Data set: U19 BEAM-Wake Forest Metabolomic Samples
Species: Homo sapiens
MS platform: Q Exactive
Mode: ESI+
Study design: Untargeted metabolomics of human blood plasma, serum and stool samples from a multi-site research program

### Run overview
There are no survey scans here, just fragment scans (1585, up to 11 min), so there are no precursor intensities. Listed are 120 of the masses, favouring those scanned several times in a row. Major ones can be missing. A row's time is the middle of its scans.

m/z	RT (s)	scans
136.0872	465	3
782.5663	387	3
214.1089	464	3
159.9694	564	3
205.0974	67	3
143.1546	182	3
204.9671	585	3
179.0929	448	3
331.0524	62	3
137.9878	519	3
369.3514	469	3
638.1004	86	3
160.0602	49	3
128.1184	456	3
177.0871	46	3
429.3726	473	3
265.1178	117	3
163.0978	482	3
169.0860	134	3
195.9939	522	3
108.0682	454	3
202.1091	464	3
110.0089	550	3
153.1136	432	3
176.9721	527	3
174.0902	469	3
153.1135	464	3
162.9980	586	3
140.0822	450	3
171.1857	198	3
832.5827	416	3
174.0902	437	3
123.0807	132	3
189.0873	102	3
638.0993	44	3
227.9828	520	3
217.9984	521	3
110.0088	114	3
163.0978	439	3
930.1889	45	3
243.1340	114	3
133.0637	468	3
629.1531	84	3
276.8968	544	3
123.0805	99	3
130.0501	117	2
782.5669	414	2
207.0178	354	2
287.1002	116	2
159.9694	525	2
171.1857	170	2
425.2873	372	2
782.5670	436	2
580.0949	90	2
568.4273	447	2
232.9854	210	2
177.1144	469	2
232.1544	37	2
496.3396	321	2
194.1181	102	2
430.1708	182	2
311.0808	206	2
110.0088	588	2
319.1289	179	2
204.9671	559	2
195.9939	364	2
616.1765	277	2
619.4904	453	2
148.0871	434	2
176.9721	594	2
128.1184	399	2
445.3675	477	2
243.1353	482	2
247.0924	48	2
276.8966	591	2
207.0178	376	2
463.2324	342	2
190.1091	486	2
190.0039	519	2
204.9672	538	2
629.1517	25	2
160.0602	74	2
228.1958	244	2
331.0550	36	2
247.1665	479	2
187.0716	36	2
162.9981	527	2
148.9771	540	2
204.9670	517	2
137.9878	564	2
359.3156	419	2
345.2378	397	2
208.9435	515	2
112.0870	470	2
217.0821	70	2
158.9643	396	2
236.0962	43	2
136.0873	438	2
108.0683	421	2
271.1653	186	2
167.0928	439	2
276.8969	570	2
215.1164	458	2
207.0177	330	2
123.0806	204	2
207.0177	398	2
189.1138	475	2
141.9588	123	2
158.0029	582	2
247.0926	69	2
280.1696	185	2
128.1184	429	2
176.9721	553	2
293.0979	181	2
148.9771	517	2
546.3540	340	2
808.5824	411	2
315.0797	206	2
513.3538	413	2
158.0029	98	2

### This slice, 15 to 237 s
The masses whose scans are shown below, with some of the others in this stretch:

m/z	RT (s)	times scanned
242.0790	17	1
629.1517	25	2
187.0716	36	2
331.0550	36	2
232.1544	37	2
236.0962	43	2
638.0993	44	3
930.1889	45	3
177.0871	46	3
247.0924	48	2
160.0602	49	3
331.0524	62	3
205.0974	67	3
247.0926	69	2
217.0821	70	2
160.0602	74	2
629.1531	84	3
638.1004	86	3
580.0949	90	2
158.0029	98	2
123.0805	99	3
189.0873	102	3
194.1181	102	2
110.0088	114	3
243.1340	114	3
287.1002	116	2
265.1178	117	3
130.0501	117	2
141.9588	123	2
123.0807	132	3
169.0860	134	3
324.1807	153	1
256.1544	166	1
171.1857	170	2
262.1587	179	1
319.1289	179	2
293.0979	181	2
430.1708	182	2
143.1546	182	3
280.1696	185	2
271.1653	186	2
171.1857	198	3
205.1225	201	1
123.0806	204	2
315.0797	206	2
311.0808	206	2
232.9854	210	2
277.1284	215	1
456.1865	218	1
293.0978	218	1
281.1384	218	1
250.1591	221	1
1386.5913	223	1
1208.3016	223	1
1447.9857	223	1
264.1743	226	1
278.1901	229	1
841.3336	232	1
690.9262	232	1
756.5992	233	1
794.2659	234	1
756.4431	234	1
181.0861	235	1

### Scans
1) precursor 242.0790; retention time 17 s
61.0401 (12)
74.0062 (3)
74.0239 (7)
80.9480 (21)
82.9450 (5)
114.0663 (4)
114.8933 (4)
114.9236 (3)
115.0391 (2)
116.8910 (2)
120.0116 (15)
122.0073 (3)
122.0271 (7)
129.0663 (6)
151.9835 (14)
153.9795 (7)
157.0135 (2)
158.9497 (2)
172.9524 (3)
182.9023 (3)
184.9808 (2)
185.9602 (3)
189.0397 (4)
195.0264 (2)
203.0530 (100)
Tentative composition C9H17KNO4+. This ion alone may not settle the call. Some main peaks are unassigned, so the spectrum may be mixed.

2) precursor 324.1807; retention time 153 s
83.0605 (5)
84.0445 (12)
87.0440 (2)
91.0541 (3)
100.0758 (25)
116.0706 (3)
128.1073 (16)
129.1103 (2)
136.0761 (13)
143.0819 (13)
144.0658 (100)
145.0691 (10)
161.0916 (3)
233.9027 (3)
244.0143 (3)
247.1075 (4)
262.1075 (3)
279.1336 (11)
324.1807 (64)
Tentative composition C17H26NO5+. This scan alone may not settle the call. Confidence 0.73.
Peak formulas, by exact mass:
  84.0445 C4H6NO+
  100.0758 C5H10NO+
  128.1073 C7H14NO+ (loss of C10H12O4)
  136.0761 C8H10NO+ (loss of C9H16O4)
  144.0658 C6H10NO3+ (loss of C11H16O2)
  324.1807 C17H26NO5+ precursor

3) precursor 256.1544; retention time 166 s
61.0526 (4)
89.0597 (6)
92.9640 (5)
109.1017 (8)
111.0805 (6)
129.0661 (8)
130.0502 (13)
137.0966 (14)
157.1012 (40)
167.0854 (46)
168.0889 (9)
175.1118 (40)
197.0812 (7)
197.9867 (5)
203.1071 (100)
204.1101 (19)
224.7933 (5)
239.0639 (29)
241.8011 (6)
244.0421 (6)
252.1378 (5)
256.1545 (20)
Likely formula C13H18O4 ([M+NH4]+, ion C13H22NO4+). This scan alone may not settle the call. Confidence 0.81.
Peak formulas, by exact mass:
  89.0597 C4H9O2+ (loss of C9H13NO2)
  109.1017 C8H13+ (loss of C5H9NO4)
  111.0805 C7H11O+ (loss of C6H11NO3)
  137.0966 C9H13O+ (loss of C4H9NO3)
  157.1012 C12H13+
  167.0854 C13H11+
  175.1118 C12H15O+
  197.0812 C10H13O4+ (loss of C3H9N)
  203.1071 C13H15O2+ (loss of 2 H2O + NH3)
  256.1545 C13H22NO4+ precursor

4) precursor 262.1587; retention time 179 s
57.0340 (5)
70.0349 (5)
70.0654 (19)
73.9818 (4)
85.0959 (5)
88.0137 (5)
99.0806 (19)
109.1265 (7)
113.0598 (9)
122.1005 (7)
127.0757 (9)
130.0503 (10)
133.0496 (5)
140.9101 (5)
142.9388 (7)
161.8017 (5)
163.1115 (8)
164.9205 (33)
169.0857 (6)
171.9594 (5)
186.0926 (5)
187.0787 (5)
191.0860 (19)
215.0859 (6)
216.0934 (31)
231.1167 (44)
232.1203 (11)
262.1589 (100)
Composition C19H20N+; not identified further. This scan alone may not settle the call.

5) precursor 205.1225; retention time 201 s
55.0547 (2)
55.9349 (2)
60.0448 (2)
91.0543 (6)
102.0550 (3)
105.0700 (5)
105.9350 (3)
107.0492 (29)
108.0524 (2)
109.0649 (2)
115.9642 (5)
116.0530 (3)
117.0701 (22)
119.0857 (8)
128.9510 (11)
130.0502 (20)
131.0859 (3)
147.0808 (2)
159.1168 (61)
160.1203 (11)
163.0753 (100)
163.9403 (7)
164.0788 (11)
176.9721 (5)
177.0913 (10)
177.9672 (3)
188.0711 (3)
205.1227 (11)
[M+H-H2O]+ of C13H18O3, probably 2-Hydroxyibuprofen, CC(C(=O)O)c1ccc(CC(C)(C)O)cc1. Confidence 0.90. Likely class: Phenylpropanoic acids.
Peak formulas, by exact mass:
  91.0543 C7H7+ benzyl/tropylium
  105.0700 C8H9+ (loss of C5H8O2)
  107.0492 C7H7O+ (loss of C6H10O)
  117.0701 C9H9+ (loss of C4H8O2)
  119.0857 C9H11+ (loss of C4H6O2)
  159.1168 C12H15+ (loss of CH2O2)
  163.0753 C10H11O2+ (loss of C3H6)
  177.0913 C11H13O2+ (loss of C2H4)
  205.1227 C13H17O2+ precursor
Candidates for C13H18O3 [M+H-H2O]+, with the chance of each:
  2-Hydroxyibuprofen, CC(C(=O)O)c1ccc(CC(C)(C)O)cc1 (0.90)
  1-Hydroxyibuprofen, CC(C(=O)O)c1ccc(C(O)C(C)C)cc1 (0.03)
  something else (0.07)

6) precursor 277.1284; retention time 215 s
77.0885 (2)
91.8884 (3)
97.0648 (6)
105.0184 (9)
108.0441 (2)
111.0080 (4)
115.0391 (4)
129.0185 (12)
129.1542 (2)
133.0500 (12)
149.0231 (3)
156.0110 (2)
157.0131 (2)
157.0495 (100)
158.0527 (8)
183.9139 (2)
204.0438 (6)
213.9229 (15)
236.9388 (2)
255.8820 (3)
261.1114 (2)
Best structure, with high confidence: Triethyl citrate, CCOC(=O)CC(O)(CC(=O)OCC)C(=O)OCC (C12H20O7, [M+H]+). Confidence 0.90. Likely class: Carboxylic acids and derivatives.
Peak formulas, by exact mass:
  97.0648 C6H9O+ (loss of C6H12O6)
  105.0184 C3H5O4+ (loss of C9H16O3)
  129.0185 C5H5O4+ (loss of C7H16O3)
  133.0500 C5H9O4+ (loss of C7H12O3)
  157.0495 C7H9O4+ (loss of C5H12O3)
Candidates for C12H20O7 [M+H]+, with the chance of each:
  Triethyl citrate, CCOC(=O)CC(O)(CC(=O)OCC)C(=O)OCC (0.90)
  something else (0.10)

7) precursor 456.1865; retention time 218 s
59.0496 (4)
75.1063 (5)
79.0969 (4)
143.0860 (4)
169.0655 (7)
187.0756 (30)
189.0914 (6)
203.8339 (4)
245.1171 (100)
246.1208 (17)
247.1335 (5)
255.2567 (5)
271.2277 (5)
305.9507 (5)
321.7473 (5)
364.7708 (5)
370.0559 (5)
Likely formula C21H26O10 ([M+NH4]+, ion C21H30NO10+). Confidence 0.75.
Peak formulas, by exact mass:
  59.0496 C3H7O+
  143.0860 C11H11+
  169.0655 C12H9O+
  187.0756 C12H11O2+
  189.0914 C12H13O2+
  245.1171 C15H17O3+
  247.1335 C15H19O3+

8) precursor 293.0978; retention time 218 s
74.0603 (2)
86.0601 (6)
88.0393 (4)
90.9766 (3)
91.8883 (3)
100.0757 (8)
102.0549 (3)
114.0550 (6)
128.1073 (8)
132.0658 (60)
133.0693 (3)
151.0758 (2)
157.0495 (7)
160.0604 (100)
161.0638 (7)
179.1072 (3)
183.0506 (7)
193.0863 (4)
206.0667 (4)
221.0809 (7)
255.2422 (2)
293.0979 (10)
[M+H]+ of C10H16N2O8, probably EDTA, O=C(O)CN(CCN(CC(=O)O)CC(=O)O)CC(=O)O. Confidence 0.89. Likely class: Carboxylic acids and derivatives.
Peak formulas, by exact mass:
  86.0601 C4H8NO+
  88.0393 C3H6NO2+
  100.0757 C5H10NO+ (loss of C5H7NO7)
  114.0550 C5H8NO2+ (loss of C5H9NO6)
  128.1073 C7H14NO+ (loss of C3H3NO7)
  132.0658 C5H10NO3+ (loss of C5H7NO5)
  157.0495 C7H9O4+ (loss of C3H8N2O4)
  160.0604 C6H10NO4+ from *CCN(CC(=O)O)CC(=O)O
  183.0506 C5H11O7+ (loss of C5H6N2O)
  293.0979 C10H17N2O8+ precursor
Candidates for C10H16N2O8 [M+H]+, with the chance of each:
  EDTA, O=C(O)CN(CCN(CC(=O)O)CC(=O)O)CC(=O)O (0.89)
  something else (0.11)

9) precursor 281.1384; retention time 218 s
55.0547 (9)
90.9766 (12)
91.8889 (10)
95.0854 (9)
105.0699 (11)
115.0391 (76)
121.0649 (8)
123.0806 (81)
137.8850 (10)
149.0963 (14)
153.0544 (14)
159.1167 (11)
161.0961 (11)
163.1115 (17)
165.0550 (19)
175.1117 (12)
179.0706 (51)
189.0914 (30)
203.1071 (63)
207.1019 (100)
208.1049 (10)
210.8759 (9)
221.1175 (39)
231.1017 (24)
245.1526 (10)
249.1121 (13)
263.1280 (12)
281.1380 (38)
Tentative composition C15H21O5+. Confidence 0.89.
Peak formulas, by exact mass:
  55.0547 C4H7+
  95.0854 C7H11+ (loss of C8H10O5)
  105.0699 C8H9+ (loss of C7H12O5)
  115.0391 C5H7O3+ (loss of C10H14O2)
  121.0649 C8H9O+ (loss of C7H12O4)
  123.0806 C8H11O+ (loss of C7H10O4)
  149.0963 C10H13O+ (loss of C5H8O4)
  153.0544 C8H9O3+ (loss of C7H12O2)
  159.1167 C12H15+ (loss of C3H6O5)
  161.0961 C11H13O+ (loss of C4H8O4)
  163.1115 C11H15O+ (loss of C4H6O4)
  165.0550 C9H9O3+ (loss of C6H12O2)
  175.1117 C12H15O+ (loss of C3H6O4)
  179.0706 C10H11O3+ (loss of C5H10O2)
  189.0914 C12H13O2+ (loss of C3H8O3)
  203.1071 C13H15O2+ (loss of C2H6O3)
  207.1019 C12H15O3+ (loss of C3H6O2)
  221.1175 C13H17O3+ (loss of C2H4O2)
  231.1017 C14H15O3+
  249.1121 C14H17O4+ (loss of CH4O)
  263.1280 C15H19O4+ (loss of H2O)
  281.1380 C15H21O5+ precursor

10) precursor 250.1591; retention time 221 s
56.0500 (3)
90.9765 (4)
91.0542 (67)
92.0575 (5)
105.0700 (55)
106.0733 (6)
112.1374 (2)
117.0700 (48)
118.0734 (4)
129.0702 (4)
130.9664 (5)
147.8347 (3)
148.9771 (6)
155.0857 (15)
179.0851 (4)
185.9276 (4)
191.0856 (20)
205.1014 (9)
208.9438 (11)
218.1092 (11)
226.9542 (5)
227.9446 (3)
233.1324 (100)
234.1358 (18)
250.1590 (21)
Composition C18H20N+; not identified further. Confidence 1.00. Likely class: Dibenzocycloheptenes.
Peak formulas, by exact mass:
  91.0542 C7H7+ (loss of C11H13N)
  105.0700 C8H9+ (loss of C10H11N)
  117.0700 C9H9+ (loss of C9H11N)
  155.0857 C12H11+ (loss of C6H9N)
  179.0851 C14H11+ (loss of C4H9N)
  191.0856 C15H11+ (loss of C3H9N)
  205.1014 C16H13+ (loss of C2H7N)
  218.1092 C17H14+•
  233.1324 C18H17+ (loss of NH3)
  250.1590 C18H20N+ precursor

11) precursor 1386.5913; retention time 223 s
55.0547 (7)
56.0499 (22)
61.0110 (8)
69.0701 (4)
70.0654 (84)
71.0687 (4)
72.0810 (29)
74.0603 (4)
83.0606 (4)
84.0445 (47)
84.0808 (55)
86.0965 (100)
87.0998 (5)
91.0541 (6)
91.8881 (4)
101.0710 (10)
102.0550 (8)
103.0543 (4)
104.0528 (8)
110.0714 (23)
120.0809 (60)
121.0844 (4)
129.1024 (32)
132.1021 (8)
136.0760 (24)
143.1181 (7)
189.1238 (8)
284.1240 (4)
Small ions: 143.1181 C7H15N2O+, 136.0760 C8H10NO+, 132.1021 C6H14NO2+, 129.1024 C6H13N2O+, 120.0809 C8H10N+, 110.0714 C5H8N3+, 102.0550 C4H8NO2+, 101.0710 C4H9N2O+, 91.0541 C7H7+, 86.0965 C5H12N+, 84.0808 C5H10N+, 84.0445 C4H6NO+, 72.0810 C4H10N+, 70.0654 C4H8N+, 56.0499 C3H6N+, 55.0547 C4H7+. Commonly read as 136.0760 (tyrosine immonium), 120.0809 (phenylalanine immonium), 110.0714 (histidine immonium), though other structures fit.

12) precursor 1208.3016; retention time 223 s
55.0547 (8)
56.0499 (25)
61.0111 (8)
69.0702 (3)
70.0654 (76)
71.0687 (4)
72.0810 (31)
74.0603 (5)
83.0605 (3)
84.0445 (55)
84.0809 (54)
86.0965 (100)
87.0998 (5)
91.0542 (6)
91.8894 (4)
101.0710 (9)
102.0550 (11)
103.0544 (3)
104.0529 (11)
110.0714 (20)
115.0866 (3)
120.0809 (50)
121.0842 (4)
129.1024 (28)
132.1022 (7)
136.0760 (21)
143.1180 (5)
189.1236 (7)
Small ions: 136.0760 C8H10NO+, 132.1022 C6H14NO2+, 129.1024 C6H13N2O+, 120.0809 C8H10N+, 110.0714 C5H8N3+, 102.0550 C4H8NO2+, 101.0710 C4H9N2O+, 91.0542 C7H7+, 86.0965 C5H12N+, 84.0809 C5H10N+, 84.0445 C4H6NO+, 74.0603 C3H8NO+, 72.0810 C4H10N+, 70.0654 C4H8N+, 56.0499 C3H6N+, 55.0547 C4H7+. Commonly read as 136.0760 (tyrosine immonium), 120.0809 (phenylalanine immonium), 110.0714 (histidine immonium), though other structures fit.

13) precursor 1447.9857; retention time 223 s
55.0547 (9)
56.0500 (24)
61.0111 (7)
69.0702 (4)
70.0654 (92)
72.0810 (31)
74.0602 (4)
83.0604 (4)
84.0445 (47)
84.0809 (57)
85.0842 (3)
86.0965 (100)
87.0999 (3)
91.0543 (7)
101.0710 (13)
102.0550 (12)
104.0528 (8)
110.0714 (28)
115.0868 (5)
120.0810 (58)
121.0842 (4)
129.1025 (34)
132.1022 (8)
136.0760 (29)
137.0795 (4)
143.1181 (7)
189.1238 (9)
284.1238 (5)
Small ions: 143.1181 C7H15N2O+, 136.0760 C8H10NO+, 132.1022 C6H14NO2+, 129.1025 C6H13N2O+, 120.0810 C8H10N+, 110.0714 C5H8N3+, 102.0550 C4H8NO2+, 101.0710 C4H9N2O+, 91.0543 C7H7+, 86.0965 C5H12N+, 84.0809 C5H10N+, 84.0445 C4H6NO+, 72.0810 C4H10N+, 70.0654 C4H8N+, 56.0500 C3H6N+, 55.0547 C4H7+. Commonly read as 136.0760 (tyrosine immonium), 120.0810 (phenylalanine immonium), 110.0714 (histidine immonium), though other structures fit.

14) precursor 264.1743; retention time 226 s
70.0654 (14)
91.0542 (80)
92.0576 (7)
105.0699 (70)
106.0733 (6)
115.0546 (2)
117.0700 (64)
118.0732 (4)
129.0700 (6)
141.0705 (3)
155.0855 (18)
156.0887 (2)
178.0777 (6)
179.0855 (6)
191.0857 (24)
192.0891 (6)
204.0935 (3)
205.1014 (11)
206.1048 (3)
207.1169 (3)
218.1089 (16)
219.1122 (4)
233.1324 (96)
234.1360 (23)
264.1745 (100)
[M+H]+ of C19H21N, probably Nortriptyline, CNCCC=C1c2ccccc2CCc2ccccc21. Confidence 0.74.
Peak formulas, by exact mass:
  70.0654 C4H8N+ (loss of C15H14)
  91.0542 C7H7+ benzyl/tropylium
  105.0699 C8H9+ (loss of C11H13N)
  117.0700 C9H9+ (loss of C10H13N)
  129.0700 C10H9+ (loss of C9H13N)
  155.0855 C12H11+ (loss of C7H11N)
  179.0855 C14H11+ (loss of C5H11N)
  191.0857 C15H11+ (loss of C4H11N)
  205.1014 C16H13+ from *C=C1c2ccccc2CCc2ccccc21
  218.1089 C17H14+•
  233.1324 C18H17+ (loss of CH5N)
  264.1745 C19H22N+ precursor
Candidates for C19H21N [M+H]+, with the chance of each:
  Nortriptyline, CNCCC=C1c2ccccc2CCc2ccccc21 (0.74)
  something else (0.26)

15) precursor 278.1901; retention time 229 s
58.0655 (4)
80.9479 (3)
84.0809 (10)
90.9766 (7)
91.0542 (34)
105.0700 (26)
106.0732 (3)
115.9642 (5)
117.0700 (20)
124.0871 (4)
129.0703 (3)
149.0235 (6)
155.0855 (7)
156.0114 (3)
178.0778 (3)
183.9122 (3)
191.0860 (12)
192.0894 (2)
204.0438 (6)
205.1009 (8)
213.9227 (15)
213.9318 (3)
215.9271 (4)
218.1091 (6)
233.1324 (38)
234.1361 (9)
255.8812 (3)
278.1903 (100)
Composition C20H24N+; not identified further. Confidence 1.00. Likely class: Dibenzocycloheptenes.
Peak formulas, by exact mass:
  58.0655 C3H8N+
  84.0809 C5H10N+ (loss of C15H14)
  91.0542 C7H7+ (loss of C13H17N)
  105.0700 C8H9+ (loss of C12H15N)
  117.0700 C9H9+ (loss of C11H15N)
  129.0703 C10H9+ (loss of C10H15N)
  155.0855 C12H11+ (loss of C8H13N)
  191.0860 C15H11+ (loss of C5H13N)
  205.1009 C16H13+ (loss of C4H11N)
  218.1091 C17H14+•
  233.1324 C18H17+ (loss of C2H7N)
  278.1903 C20H24N+ precursor

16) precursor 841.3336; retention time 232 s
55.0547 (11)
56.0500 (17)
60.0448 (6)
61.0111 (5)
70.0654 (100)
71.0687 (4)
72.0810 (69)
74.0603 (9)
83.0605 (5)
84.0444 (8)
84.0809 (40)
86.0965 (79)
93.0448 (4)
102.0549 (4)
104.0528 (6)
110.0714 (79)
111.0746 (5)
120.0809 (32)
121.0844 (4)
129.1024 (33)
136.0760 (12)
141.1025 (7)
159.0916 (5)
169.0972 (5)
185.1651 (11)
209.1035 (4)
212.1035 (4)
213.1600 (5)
Small ions: 169.0972 C8H13N2O2+, 141.1025 C7H13N2O+, 136.0760 C8H10NO+, 129.1024 C6H13N2O+, 120.0809 C8H10N+, 110.0714 C5H8N3+, 86.0965 C5H12N+, 84.0809 C5H10N+, 84.0444 C4H6NO+, 83.0605 C4H7N2+, 74.0603 C3H8NO+, 72.0810 C4H10N+, 70.0654 C4H8N+, 60.0448 C2H6NO+, 56.0500 C3H6N+, 55.0547 C4H7+. Commonly read as 120.0809 (phenylalanine immonium), 110.0714 (histidine immonium), 86.0965 (leucine or isoleucine immonium), though other structures fit.

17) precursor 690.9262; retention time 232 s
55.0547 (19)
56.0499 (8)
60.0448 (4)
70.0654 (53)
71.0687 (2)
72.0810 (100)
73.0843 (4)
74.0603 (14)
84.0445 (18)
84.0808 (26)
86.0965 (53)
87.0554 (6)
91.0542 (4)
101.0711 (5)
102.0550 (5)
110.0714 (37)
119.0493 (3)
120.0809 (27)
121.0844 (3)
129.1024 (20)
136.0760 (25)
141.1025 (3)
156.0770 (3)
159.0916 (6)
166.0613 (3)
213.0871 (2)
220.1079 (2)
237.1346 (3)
Small ions: 159.0916 C10H11N2+, 136.0760 C8H10NO+, 129.1024 C6H13N2O+, 120.0809 C8H10N+, 110.0714 C5H8N3+, 101.0711 C4H9N2O+, 87.0554 C3H7N2O+, 86.0965 C5H12N+, 84.0808 C5H10N+, 84.0445 C4H6NO+, 74.0603 C3H8NO+, 72.0810 C4H10N+, 70.0654 C4H8N+, 56.0499 C3H6N+, 55.0547 C4H7+. Commonly read as 136.0760 (tyrosine immonium), 120.0809 (phenylalanine immonium), 110.0714 (histidine immonium), though other structures fit.

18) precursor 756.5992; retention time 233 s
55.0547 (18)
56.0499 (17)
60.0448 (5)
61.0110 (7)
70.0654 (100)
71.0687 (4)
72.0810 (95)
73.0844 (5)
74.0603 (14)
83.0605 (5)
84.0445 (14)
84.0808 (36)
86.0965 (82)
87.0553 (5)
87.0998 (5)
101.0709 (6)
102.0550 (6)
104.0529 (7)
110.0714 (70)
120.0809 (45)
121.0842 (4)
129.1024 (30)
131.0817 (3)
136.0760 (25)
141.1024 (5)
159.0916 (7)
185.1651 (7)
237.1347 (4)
Small ions: 159.0916 C10H11N2+, 136.0760 C8H10NO+, 129.1024 C6H13N2O+, 120.0809 C8H10N+, 110.0714 C5H8N3+, 102.0550 C4H8NO2+, 101.0709 C4H9N2O+, 87.0553 C3H7N2O+, 86.0965 C5H12N+, 84.0808 C5H10N+, 84.0445 C4H6NO+, 74.0603 C3H8NO+, 72.0810 C4H10N+, 70.0654 C4H8N+, 56.0499 C3H6N+, 55.0547 C4H7+. Commonly read as 136.0760 (tyrosine immonium), 120.0809 (phenylalanine immonium), 110.0714 (histidine immonium), though other structures fit.

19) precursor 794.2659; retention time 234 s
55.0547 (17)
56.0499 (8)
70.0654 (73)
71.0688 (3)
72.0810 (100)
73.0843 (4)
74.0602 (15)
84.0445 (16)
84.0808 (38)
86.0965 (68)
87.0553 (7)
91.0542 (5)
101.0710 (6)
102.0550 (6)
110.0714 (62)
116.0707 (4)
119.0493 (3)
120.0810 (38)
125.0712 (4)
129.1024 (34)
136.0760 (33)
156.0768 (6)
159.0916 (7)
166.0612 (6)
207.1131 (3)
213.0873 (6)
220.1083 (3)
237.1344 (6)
Small ions: 159.0916 C10H11N2+, 156.0768 C6H10N3O2+, 136.0760 C8H10NO+, 129.1024 C6H13N2O+, 120.0810 C8H10N+, 110.0714 C5H8N3+, 102.0550 C4H8NO2+, 101.0710 C4H9N2O+, 91.0542 C7H7+, 87.0553 C3H7N2O+, 86.0965 C5H12N+, 84.0808 C5H10N+, 84.0445 C4H6NO+, 74.0602 C3H8NO+, 72.0810 C4H10N+, 70.0654 C4H8N+, 56.0499 C3H6N+, 55.0547 C4H7+. Commonly read as 136.0760 (tyrosine immonium), 120.0810 (phenylalanine immonium), 110.0714 (histidine immonium), though other structures fit.

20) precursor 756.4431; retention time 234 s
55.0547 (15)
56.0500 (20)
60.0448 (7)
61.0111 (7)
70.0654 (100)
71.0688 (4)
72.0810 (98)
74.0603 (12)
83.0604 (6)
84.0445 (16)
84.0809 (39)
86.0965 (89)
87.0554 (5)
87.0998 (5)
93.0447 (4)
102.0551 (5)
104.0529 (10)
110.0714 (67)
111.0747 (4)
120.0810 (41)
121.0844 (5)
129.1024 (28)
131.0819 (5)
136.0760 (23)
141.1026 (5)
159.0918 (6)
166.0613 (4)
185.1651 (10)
Small ions: 159.0918 C10H11N2+, 141.1026 C7H13N2O+, 136.0760 C8H10NO+, 129.1024 C6H13N2O+, 120.0810 C8H10N+, 110.0714 C5H8N3+, 102.0551 C4H8NO2+, 86.0965 C5H12N+, 84.0809 C5H10N+, 84.0445 C4H6NO+, 83.0604 C4H7N2+, 74.0603 C3H8NO+, 72.0810 C4H10N+, 70.0654 C4H8N+, 60.0448 C2H6NO+, 56.0500 C3H6N+, 55.0547 C4H7+. Commonly read as 136.0760 (tyrosine immonium), 120.0810 (phenylalanine immonium), 110.0714 (histidine immonium), though other structures fit. Tentative formulas, best first: C41H62N3O10+, score 0.26.

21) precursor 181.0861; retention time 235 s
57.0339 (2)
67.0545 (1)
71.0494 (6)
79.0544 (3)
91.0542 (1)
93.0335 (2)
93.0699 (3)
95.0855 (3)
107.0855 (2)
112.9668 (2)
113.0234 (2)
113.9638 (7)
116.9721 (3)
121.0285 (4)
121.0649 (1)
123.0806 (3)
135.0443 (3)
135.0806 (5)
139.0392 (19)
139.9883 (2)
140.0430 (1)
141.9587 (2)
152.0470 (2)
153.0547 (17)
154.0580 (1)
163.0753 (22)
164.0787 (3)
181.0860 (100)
Composition C10H13O3+; not identified further. Confidence 1.00.
Peak formulas, by exact mass:
  57.0339 C3H5O+ (loss of C7H8O2)
  67.0545 C5H7+ (loss of C5H6O3)
  71.0494 C4H7O+ (loss of C6H6O2)
  79.0544 C6H7+ (loss of C4H6O3)
  91.0542 C7H7+ (loss of C3H6O3)
  93.0335 C6H5O+ (loss of C4H8O2)
  93.0699 C7H9+ (loss of C3H4O3)
  95.0855 C7H11+ (loss of C3H2O3)
  107.0855 C8H11+ (loss of C2H2O3)
  113.0234 C5H5O3+ (loss of C5H8)
  121.0285 C7H5O2+ (loss of C3H8O)
  121.0649 C8H9O+ (loss of C2H4O2)
  123.0806 C8H11O+ (loss of C2H2O2)
  135.0443 C8H7O2+ (loss of C2H6O)
  135.0806 C9H11O+ (loss of CH2O2)
  139.0392 C7H7O3+ (loss of C3H6)
  153.0547 C8H9O3+ (loss of C2H4)
  163.0753 C10H11O2+ (loss of H2O)
  181.0860 C10H13O3+ precursor

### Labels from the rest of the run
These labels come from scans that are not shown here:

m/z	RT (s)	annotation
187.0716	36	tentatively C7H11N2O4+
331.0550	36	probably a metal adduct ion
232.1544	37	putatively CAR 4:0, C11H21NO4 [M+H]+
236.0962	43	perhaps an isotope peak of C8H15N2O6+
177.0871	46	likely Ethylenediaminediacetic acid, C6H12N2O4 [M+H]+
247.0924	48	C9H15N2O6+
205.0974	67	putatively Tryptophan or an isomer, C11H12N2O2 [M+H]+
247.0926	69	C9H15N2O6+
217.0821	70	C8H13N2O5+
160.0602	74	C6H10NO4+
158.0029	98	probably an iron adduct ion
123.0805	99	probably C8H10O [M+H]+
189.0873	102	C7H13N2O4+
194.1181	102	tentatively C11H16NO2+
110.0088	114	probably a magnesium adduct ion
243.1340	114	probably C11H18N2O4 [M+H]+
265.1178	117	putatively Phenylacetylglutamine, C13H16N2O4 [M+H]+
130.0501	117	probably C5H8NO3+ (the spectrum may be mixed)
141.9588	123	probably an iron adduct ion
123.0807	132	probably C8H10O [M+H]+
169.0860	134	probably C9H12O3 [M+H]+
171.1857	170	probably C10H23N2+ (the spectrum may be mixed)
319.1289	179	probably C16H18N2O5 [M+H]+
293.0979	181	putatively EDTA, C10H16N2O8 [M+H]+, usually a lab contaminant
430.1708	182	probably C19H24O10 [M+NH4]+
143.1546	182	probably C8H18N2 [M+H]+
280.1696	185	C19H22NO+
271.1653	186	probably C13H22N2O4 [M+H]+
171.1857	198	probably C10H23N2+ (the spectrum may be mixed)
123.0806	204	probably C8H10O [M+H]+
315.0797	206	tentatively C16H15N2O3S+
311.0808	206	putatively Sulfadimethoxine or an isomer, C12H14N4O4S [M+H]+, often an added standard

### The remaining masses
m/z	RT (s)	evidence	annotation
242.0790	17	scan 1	tentatively C9H17KNO4+ (the spectrum may be mixed)
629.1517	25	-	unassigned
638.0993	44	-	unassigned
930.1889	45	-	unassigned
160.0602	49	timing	probably [M+H-NH3]+ of the molecule that gives 177.0871 (likely Ethylenediaminediacetic acid)
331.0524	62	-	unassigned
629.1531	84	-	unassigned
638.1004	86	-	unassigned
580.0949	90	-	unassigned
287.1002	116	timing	probably [M+Na]+ of the molecule that gives 265.1178 (putatively Phenylacetylglutamine)
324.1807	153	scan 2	tentatively C17H26NO5+
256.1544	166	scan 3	probably C13H18O4 [M+NH4]+
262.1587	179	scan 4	probably C19H20N+
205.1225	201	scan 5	likely 2-Hydroxyibuprofen, C13H18O3 [M+H-H2O]+
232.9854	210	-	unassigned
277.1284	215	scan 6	Triethyl citrate, C12H20O7 [M+H]+, usually a lab contaminant
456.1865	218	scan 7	probably C21H26O10 [M+NH4]+
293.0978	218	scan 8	likely EDTA, C10H16N2O8 [M+H]+, usually a lab contaminant
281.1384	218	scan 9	tentatively C15H21O5+
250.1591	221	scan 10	C18H20N+
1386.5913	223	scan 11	unassigned
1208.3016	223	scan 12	unassigned
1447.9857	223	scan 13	unassigned
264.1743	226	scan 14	likely Nortriptyline, C19H21N [M+H]+
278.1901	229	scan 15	C20H24N+
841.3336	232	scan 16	unassigned
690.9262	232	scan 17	unassigned
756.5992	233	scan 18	unassigned
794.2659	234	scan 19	unassigned
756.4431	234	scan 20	unassigned
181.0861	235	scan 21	C10H13O3+

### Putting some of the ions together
- At 46 s, 2 masses probably come from one molecule, likely Ethylenediaminediacetic acid (C6H12N2O4): 177.0871 [M+H]+ and 160.0602 [M+H-NH3]+.
- At 117 s, 2 masses probably come from one molecule, putatively Phenylacetylglutamine (C13H16N2O4): 265.1178 [M+H]+ and 287.1002 [M+Na]+.